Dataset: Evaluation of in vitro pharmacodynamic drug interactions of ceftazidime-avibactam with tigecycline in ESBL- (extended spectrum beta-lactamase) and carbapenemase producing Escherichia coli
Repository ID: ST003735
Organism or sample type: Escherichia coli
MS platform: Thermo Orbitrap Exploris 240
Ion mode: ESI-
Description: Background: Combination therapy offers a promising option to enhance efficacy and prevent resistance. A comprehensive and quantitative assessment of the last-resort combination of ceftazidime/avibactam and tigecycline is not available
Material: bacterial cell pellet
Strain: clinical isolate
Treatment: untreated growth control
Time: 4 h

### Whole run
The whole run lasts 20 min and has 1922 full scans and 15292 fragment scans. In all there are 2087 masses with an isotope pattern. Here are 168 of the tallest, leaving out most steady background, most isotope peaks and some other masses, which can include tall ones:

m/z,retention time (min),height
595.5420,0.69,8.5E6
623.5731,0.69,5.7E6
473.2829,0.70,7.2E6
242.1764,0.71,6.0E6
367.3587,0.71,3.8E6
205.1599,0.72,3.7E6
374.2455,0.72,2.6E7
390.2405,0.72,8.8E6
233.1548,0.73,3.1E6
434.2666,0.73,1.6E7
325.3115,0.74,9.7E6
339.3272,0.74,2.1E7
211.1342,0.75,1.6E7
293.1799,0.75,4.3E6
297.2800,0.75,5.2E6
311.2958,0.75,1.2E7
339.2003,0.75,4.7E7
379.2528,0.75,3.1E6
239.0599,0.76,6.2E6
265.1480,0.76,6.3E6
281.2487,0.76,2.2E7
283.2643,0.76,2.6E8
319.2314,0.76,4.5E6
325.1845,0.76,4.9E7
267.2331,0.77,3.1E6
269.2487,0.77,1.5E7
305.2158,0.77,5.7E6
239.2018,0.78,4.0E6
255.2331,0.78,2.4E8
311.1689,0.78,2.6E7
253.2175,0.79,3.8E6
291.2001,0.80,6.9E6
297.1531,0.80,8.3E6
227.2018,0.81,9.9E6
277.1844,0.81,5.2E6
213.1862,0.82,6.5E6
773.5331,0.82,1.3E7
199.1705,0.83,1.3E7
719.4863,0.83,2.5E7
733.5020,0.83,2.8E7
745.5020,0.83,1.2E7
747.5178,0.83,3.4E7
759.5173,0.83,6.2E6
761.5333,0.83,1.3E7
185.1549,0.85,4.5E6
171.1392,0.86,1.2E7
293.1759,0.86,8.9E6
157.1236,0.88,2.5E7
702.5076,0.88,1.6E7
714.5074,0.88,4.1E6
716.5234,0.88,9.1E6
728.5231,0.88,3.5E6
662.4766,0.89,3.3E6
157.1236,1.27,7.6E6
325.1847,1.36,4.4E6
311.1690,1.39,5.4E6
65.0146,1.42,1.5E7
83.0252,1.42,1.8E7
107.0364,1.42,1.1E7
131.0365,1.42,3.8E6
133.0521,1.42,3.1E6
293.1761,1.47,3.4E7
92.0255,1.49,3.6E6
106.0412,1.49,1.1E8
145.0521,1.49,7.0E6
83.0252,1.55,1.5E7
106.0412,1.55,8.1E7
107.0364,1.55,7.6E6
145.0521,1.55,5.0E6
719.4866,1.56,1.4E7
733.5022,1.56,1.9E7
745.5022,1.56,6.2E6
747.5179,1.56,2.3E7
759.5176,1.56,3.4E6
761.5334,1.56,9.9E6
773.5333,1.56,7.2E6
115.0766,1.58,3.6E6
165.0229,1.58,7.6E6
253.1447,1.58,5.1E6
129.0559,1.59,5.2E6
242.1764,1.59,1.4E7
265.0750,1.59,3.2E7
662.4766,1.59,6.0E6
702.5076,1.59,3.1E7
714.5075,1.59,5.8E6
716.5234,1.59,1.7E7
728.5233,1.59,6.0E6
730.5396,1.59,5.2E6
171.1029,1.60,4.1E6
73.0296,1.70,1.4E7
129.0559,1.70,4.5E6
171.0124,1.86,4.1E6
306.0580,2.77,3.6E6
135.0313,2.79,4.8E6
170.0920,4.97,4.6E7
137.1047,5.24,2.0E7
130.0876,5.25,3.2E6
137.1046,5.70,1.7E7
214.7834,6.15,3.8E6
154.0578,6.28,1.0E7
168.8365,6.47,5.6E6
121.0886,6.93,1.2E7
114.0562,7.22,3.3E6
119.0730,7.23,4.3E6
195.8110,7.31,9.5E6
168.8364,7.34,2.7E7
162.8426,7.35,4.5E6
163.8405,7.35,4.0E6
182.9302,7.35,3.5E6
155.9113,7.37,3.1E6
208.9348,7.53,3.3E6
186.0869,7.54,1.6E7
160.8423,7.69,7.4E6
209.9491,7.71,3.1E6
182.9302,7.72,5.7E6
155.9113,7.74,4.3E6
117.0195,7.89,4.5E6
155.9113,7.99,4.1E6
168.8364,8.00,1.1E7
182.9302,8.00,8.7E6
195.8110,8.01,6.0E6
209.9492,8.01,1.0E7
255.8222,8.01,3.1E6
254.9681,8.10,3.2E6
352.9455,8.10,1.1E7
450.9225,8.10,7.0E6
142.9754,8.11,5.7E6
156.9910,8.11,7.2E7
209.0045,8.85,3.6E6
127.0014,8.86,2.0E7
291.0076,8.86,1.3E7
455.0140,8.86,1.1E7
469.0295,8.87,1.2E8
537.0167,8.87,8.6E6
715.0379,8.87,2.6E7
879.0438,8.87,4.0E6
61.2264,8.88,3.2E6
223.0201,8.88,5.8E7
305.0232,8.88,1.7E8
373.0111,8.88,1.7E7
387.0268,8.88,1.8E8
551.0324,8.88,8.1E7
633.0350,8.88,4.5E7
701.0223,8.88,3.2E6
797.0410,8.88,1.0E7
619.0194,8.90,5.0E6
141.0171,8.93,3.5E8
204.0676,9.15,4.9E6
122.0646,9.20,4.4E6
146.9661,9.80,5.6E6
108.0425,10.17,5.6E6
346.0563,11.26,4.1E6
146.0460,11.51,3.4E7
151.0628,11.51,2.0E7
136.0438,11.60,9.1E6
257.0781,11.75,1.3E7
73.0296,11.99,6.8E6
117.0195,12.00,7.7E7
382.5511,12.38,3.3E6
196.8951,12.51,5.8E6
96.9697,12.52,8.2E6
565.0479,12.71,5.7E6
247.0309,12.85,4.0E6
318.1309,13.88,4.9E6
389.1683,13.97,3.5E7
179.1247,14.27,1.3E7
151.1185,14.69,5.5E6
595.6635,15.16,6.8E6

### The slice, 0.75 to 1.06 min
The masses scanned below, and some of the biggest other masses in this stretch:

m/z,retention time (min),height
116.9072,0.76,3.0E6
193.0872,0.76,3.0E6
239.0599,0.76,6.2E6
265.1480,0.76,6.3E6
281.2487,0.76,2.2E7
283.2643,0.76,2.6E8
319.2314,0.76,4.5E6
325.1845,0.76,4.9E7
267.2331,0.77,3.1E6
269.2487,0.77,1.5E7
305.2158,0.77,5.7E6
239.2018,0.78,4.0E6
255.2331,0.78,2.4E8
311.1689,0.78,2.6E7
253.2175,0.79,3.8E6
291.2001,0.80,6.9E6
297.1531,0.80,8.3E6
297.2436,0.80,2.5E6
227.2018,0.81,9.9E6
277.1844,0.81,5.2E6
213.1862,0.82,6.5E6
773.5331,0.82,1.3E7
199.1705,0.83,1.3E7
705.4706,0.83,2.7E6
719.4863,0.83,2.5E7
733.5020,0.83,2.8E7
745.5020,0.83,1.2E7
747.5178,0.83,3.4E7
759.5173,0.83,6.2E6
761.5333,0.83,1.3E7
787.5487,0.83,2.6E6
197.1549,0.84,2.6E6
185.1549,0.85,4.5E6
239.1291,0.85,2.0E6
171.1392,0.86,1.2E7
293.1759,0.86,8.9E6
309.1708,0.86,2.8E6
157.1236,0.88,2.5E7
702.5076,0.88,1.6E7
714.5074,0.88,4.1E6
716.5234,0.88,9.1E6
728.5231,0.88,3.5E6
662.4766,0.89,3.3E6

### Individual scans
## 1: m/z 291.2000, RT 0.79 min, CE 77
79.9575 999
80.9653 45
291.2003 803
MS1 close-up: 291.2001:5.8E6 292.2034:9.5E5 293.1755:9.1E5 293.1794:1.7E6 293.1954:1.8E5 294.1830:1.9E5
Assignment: Likely formula C15H32O3S ([M-H]-, ion C15H31O3S-). (p = 0.97). Likely class: Organic sulfonic acids and derivatives.
Peak formulas, by exact mass:
- 80.9653 HO3S-
- 291.2003 C15H31O3S- precursor

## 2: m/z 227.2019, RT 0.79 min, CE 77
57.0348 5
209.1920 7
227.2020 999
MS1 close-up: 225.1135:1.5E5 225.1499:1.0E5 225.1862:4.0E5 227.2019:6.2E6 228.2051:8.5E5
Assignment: Likely formula C14H28O2 ([M-H]-, ion C14H27O2-). A better scan would help confirm this. (p = 0.78).
Possible structures for C14H28O2 [M-H]- (probability):
- Undecanal propyleneglycol acetal, CCCCCCCCCCC1OCC(C)O1 (14%)
- not listed (86%)
Peak formulas, by exact mass:
- 57.0348 C3H5O-
- 209.1920 C14H25O-
- 227.2020 C14H27O2- precursor

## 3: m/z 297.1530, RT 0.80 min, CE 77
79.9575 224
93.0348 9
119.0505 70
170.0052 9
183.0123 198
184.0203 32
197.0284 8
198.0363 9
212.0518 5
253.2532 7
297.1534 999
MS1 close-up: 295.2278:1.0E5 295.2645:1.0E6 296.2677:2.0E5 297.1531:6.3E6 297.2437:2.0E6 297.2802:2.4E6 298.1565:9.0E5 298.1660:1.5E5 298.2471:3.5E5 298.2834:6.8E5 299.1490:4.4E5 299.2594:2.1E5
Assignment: [M-H]- of C16H26O3S; a weak lead is 4-decan-3-ylbenzenesulfonic acid, CCCCCCCC(CC)c1ccc(S(=O)(=O)O)cc1 or something close to it. (p = 0.51). Likely class: Benzene and substituted derivatives.
Possible structures for C16H26O3S [M-H]- (probability):
- 4-decan-3-ylbenzenesulfonic acid, CCCCCCCC(CC)c1ccc(S(=O)(=O)O)cc1 (26%)
- 4-decan-5-ylbenzenesulfonic acid, CCCCCC(CCCC)c1ccc(S(=O)(=O)O)cc1 (13%)
- C10-LAS, CCCCCCC(CCC)c1ccc(S(=O)(=O)O)cc1 (10%)
- 4-decan-2-ylbenzenesulfonic acid, CCCCCCCCC(C)c1ccc(S(=O)(=O)O)cc1 (9%)
- not listed (42%)
Peak formulas, by exact mass:
- 93.0348 C6H5O-
- 119.0505 C8H7O-
- 183.0123 C8H7O3S-
- 184.0203 C8H8O3S-•
- 297.1534 C16H25O3S- precursor

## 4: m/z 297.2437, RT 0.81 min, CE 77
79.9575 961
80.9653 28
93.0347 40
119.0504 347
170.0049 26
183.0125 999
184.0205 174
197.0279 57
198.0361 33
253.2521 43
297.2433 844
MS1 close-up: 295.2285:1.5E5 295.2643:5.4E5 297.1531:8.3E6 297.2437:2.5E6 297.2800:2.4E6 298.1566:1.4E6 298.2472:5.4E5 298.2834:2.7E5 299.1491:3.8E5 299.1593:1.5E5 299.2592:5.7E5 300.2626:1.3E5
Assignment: Likely formula C18H34O3 ([M-H]-, ion C18H33O3-). The spectrum may be mixed.

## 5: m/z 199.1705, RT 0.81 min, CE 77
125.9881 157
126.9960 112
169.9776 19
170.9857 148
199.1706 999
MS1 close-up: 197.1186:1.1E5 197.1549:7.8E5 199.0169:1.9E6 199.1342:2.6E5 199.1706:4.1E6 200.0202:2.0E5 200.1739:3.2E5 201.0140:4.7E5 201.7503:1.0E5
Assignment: The ion is C12H23O2-.

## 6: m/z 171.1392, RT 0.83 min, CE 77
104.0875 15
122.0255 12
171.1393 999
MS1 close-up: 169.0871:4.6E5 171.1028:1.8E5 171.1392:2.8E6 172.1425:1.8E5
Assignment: The ion is C10H19O2-. A better scan would help confirm this.

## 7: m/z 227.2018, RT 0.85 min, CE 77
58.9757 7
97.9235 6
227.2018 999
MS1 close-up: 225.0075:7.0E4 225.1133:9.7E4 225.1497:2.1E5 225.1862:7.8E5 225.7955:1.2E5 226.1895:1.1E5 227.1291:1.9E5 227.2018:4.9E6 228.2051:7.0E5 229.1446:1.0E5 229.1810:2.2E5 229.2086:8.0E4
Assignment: Ion formula probably C14H27O2-. A better scan would help confirm this.

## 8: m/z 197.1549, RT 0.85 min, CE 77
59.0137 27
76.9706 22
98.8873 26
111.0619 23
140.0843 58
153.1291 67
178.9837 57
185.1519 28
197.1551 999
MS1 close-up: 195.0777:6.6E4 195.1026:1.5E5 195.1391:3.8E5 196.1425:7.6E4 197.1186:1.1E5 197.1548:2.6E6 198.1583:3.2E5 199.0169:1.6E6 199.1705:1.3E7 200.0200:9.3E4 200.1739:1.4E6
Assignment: The ion is C12H21O2-. A better scan would help confirm this.

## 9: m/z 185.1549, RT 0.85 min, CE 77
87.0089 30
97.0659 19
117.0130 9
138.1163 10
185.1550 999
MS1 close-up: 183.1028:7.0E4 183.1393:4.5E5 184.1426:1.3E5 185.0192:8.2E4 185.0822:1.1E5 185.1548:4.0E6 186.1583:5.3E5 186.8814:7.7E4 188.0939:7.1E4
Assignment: Likely formula C11H22O2 ([M-H]-, ion C11H21O2-).

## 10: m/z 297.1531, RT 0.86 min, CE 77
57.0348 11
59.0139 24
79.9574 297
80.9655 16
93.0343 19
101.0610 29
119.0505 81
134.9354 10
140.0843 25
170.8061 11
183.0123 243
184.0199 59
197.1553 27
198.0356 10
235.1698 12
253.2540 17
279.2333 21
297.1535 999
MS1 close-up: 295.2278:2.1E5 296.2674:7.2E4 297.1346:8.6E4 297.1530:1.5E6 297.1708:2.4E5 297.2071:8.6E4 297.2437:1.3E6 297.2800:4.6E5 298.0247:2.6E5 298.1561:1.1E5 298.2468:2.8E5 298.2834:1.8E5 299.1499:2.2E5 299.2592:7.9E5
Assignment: [M-H]- of C16H26O3S; a weak lead is 4-decan-3-ylbenzenesulfonic acid, CCCCCCCC(CC)c1ccc(S(=O)(=O)O)cc1 or something close to it. (p = 0.50) Likely class: Benzene and substituted derivatives. The spectrum may be mixed.
Possible structures for C16H26O3S [M-H]- (probability):
- 4-decan-3-ylbenzenesulfonic acid, CCCCCCCC(CC)c1ccc(S(=O)(=O)O)cc1 (26%)
- 4-decan-5-ylbenzenesulfonic acid, CCCCCC(CCCC)c1ccc(S(=O)(=O)O)cc1 (13%)
- C10-LAS, CCCCCCC(CCC)c1ccc(S(=O)(=O)O)cc1 (10%)
- 4-decan-2-ylbenzenesulfonic acid, CCCCCCCCC(C)c1ccc(S(=O)(=O)O)cc1 (9%)
- not listed (42%)
Peak formulas, by exact mass:
- 59.0139 C2H3O2-
- 80.9655 HO3S-
- 93.0343 C6H5O-
- 101.0610 C5H9O2-
- 119.0505 C8H7O-
- 183.0123 C8H7O3S-
- 184.0199 C8H8O3S-•
- 197.1553 C12H21O2-
- 297.1535 C16H25O3S- precursor

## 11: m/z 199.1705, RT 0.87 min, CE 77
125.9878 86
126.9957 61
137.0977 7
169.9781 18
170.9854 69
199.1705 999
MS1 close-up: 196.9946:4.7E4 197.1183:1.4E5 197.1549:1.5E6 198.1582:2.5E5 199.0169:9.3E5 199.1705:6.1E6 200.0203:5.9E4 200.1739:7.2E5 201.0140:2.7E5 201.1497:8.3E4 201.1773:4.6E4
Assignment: The ion is C12H23O2-.

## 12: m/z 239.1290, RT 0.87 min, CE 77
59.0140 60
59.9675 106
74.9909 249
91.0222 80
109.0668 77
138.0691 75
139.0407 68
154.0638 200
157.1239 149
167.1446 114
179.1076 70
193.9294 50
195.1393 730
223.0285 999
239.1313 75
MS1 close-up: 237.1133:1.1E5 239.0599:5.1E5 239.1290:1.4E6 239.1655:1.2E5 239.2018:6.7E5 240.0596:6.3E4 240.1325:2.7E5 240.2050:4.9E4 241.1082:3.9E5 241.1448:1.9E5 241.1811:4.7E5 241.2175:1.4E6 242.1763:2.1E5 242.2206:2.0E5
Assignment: Likely formula C13H20O4 ([M-H]-, ion C13H19O4-).

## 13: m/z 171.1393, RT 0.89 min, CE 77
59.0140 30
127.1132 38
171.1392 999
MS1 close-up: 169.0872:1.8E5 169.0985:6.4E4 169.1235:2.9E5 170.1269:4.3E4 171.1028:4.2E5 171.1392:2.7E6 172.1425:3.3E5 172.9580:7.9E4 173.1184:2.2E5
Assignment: Likely formula C10H20O2 ([M-H]-, ion C10H19O2-). A better scan would help confirm this. (p = 0.77).
Possible structures for C10H20O2 [M-H]- (probability):
- 2-Ethylhexyl acetate, CCCCC(CC)COC(C)=O (10%)
- not listed (90%)
Peak formulas, by exact mass:
- 59.0140 C2H3O2-
- 127.1132 C8H15O-
- 171.1392 C10H19O2- precursor

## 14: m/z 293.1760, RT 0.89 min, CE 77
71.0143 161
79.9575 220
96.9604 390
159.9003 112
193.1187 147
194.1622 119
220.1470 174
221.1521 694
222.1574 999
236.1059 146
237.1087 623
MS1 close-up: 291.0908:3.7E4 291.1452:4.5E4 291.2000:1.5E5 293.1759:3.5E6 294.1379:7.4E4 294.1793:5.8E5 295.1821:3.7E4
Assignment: Likely formula C17H26O4 ([M-H]-, ion C17H25O4-). Some main peaks are unassigned, so the spectrum may be mixed.

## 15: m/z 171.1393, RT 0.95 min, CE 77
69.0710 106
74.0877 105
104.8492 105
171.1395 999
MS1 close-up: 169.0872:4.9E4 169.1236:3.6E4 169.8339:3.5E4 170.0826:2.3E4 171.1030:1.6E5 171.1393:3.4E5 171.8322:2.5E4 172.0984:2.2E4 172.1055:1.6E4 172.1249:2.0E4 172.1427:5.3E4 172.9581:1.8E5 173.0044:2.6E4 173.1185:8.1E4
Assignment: The ion is C10H19O2-.

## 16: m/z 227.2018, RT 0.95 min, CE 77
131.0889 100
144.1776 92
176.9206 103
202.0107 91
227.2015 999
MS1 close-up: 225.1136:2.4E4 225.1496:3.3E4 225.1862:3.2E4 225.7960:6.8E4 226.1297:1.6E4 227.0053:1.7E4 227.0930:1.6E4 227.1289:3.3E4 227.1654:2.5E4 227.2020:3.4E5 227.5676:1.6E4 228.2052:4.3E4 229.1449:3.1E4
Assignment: The ion is C14H27O2-. May be an in-source fragment.

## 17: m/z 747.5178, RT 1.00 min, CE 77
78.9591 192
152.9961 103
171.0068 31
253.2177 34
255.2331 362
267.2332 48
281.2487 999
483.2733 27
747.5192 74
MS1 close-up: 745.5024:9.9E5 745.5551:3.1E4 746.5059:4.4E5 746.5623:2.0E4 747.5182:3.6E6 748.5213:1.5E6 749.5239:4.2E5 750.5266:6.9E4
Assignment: The fragments point to phosphatidylglycerol (or its isomer BMP): PG 16:0_18:1, C40H77O10P, [M-H]-. Chain lengths come from the fragments; sn-positions and double-bond positions are open.
Peak formulas, by exact mass:
- 78.9591 O3P-
- 152.9961 C3H6O5P-
- 255.2331 C16H31O2-
- 267.2332 C17H31O2-
- 281.2487 C18H33O2-
- 747.5192 C40H76O10P- precursor

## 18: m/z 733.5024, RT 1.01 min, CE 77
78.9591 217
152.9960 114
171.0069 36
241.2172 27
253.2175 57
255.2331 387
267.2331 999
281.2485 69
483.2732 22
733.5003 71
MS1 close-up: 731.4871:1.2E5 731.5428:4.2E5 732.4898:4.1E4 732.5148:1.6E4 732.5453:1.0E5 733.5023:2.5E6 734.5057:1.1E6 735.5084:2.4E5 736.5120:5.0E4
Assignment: Fragments are those of a phosphatidylglycerol (or its isomer BMP). Mass fits PG 16:0_17:1, C39H75O10P, as [M-H]-.
Peak formulas, by exact mass:
- 78.9591 O3P-
- 152.9960 C3H6O5P-
- 253.2175 C16H29O2-
- 255.2331 C16H31O2-
- 267.2331 C17H31O2-
- 281.2485 C18H33O2-
- 733.5003 C39H74O10P- precursor

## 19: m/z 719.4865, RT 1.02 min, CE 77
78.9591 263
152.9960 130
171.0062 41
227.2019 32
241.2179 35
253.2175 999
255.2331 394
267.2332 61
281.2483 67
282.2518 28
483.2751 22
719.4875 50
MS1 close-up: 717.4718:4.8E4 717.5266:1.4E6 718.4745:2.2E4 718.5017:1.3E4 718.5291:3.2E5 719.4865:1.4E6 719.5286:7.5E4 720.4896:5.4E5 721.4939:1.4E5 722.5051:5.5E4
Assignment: PG 16:0_16:1, C38H73O10P, [M-H]-; phosphatidylglycerol (or its isomer BMP) by its class-specific fragments.
Peak formulas, by exact mass:
- 78.9591 O3P-
- 152.9960 C3H6O5P-
- 171.0062 C3H8O6P-
- 253.2175 C16H29O2-
- 255.2331 C16H31O2-
- 267.2332 C17H31O2-
- 281.2483 C18H33O2-
- 719.4875 C38H72O10P- precursor

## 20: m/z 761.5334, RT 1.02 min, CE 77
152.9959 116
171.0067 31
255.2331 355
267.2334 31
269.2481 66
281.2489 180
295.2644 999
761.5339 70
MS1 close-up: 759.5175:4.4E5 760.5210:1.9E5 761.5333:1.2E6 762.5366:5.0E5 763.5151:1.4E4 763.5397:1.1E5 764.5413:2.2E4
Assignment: Level 3: PG 16:0_19:1 | C41H79O10P | [M-H]-. Chain lengths come from the fragments; sn-positions and double-bond positions are open.
Peak formulas, by exact mass:
- 152.9959 C3H6O5P-
- 255.2331 C16H31O2-
- 269.2481 C17H33O2-
- 281.2489 C18H33O2-
- 295.2644 C19H35O2-
- 761.5339 C41H78O10P- precursor

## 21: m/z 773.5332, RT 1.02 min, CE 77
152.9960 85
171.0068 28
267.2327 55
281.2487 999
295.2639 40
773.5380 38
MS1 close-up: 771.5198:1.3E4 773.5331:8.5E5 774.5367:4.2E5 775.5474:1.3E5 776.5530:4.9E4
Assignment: [M-H]- of PG 18:1_18:1, C42H79O10P (rule-based lipid annotation).
Peak formulas, by exact mass:
- 152.9960 C3H6O5P-
- 267.2327 C17H31O2-
- 281.2487 C18H33O2-
- 295.2639 C19H35O2-
- 773.5380 C42H78O10P- precursor

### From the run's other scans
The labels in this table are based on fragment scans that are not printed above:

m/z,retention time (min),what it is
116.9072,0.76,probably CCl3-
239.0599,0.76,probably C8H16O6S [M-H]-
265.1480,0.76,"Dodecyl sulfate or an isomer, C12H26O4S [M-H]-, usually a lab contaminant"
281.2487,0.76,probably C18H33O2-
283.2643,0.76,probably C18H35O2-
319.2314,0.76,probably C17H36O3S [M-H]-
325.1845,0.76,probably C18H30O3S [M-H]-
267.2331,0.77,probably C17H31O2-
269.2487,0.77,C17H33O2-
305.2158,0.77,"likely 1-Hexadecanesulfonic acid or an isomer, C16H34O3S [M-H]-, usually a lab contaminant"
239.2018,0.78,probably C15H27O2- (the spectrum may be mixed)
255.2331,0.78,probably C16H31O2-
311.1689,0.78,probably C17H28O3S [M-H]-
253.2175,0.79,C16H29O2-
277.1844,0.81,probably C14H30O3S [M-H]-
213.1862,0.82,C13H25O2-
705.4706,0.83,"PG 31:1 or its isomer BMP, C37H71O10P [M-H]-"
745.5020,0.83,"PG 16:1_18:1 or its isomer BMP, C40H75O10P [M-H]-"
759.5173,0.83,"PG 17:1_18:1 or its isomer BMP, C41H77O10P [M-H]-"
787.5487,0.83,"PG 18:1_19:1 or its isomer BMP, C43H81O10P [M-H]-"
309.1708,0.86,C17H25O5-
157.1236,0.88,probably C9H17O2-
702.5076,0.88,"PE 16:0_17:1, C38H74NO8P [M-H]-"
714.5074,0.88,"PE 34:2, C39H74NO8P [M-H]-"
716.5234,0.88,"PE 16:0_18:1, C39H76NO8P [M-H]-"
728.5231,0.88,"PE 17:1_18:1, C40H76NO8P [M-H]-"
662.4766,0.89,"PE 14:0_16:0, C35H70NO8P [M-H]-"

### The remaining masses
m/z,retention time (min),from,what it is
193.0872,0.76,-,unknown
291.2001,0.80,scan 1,probably C15H32O3S [M-H]-
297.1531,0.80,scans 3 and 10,"tentatively 4-decan-3-ylbenzenesulfonic acid or an isomer, C16H26O3S [M-H]-, usually a lab contaminant"
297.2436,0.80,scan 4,probably C18H34O3 [M-H]- (the spectrum may be mixed)
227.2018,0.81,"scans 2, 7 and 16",probably C14H28O2 [M-H]-
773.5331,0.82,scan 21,"PG 18:1_18:1 or its isomer BMP, C42H79O10P [M-H]-"
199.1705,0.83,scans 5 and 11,probably C12H23O2-
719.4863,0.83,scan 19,"PG 16:0_16:1 or its isomer BMP, C38H73O10P [M-H]-"
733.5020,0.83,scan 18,"PG 16:0_17:1 or its isomer BMP, C39H75O10P [M-H]-"
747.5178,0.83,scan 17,"PG 16:0_18:1 or its isomer BMP, C40H77O10P [M-H]-"
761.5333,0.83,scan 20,"PG 16:0_19:1 or its isomer BMP, C41H79O10P [M-H]-"
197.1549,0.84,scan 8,probably C12H21O2-
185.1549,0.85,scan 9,probably C11H22O2 [M-H]-
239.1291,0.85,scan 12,probably C13H20O4 [M-H]-
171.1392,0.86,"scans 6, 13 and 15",probably C10H20O2 [M-H]-
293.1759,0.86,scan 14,probably C17H26O4 [M-H]- (the spectrum may be mixed)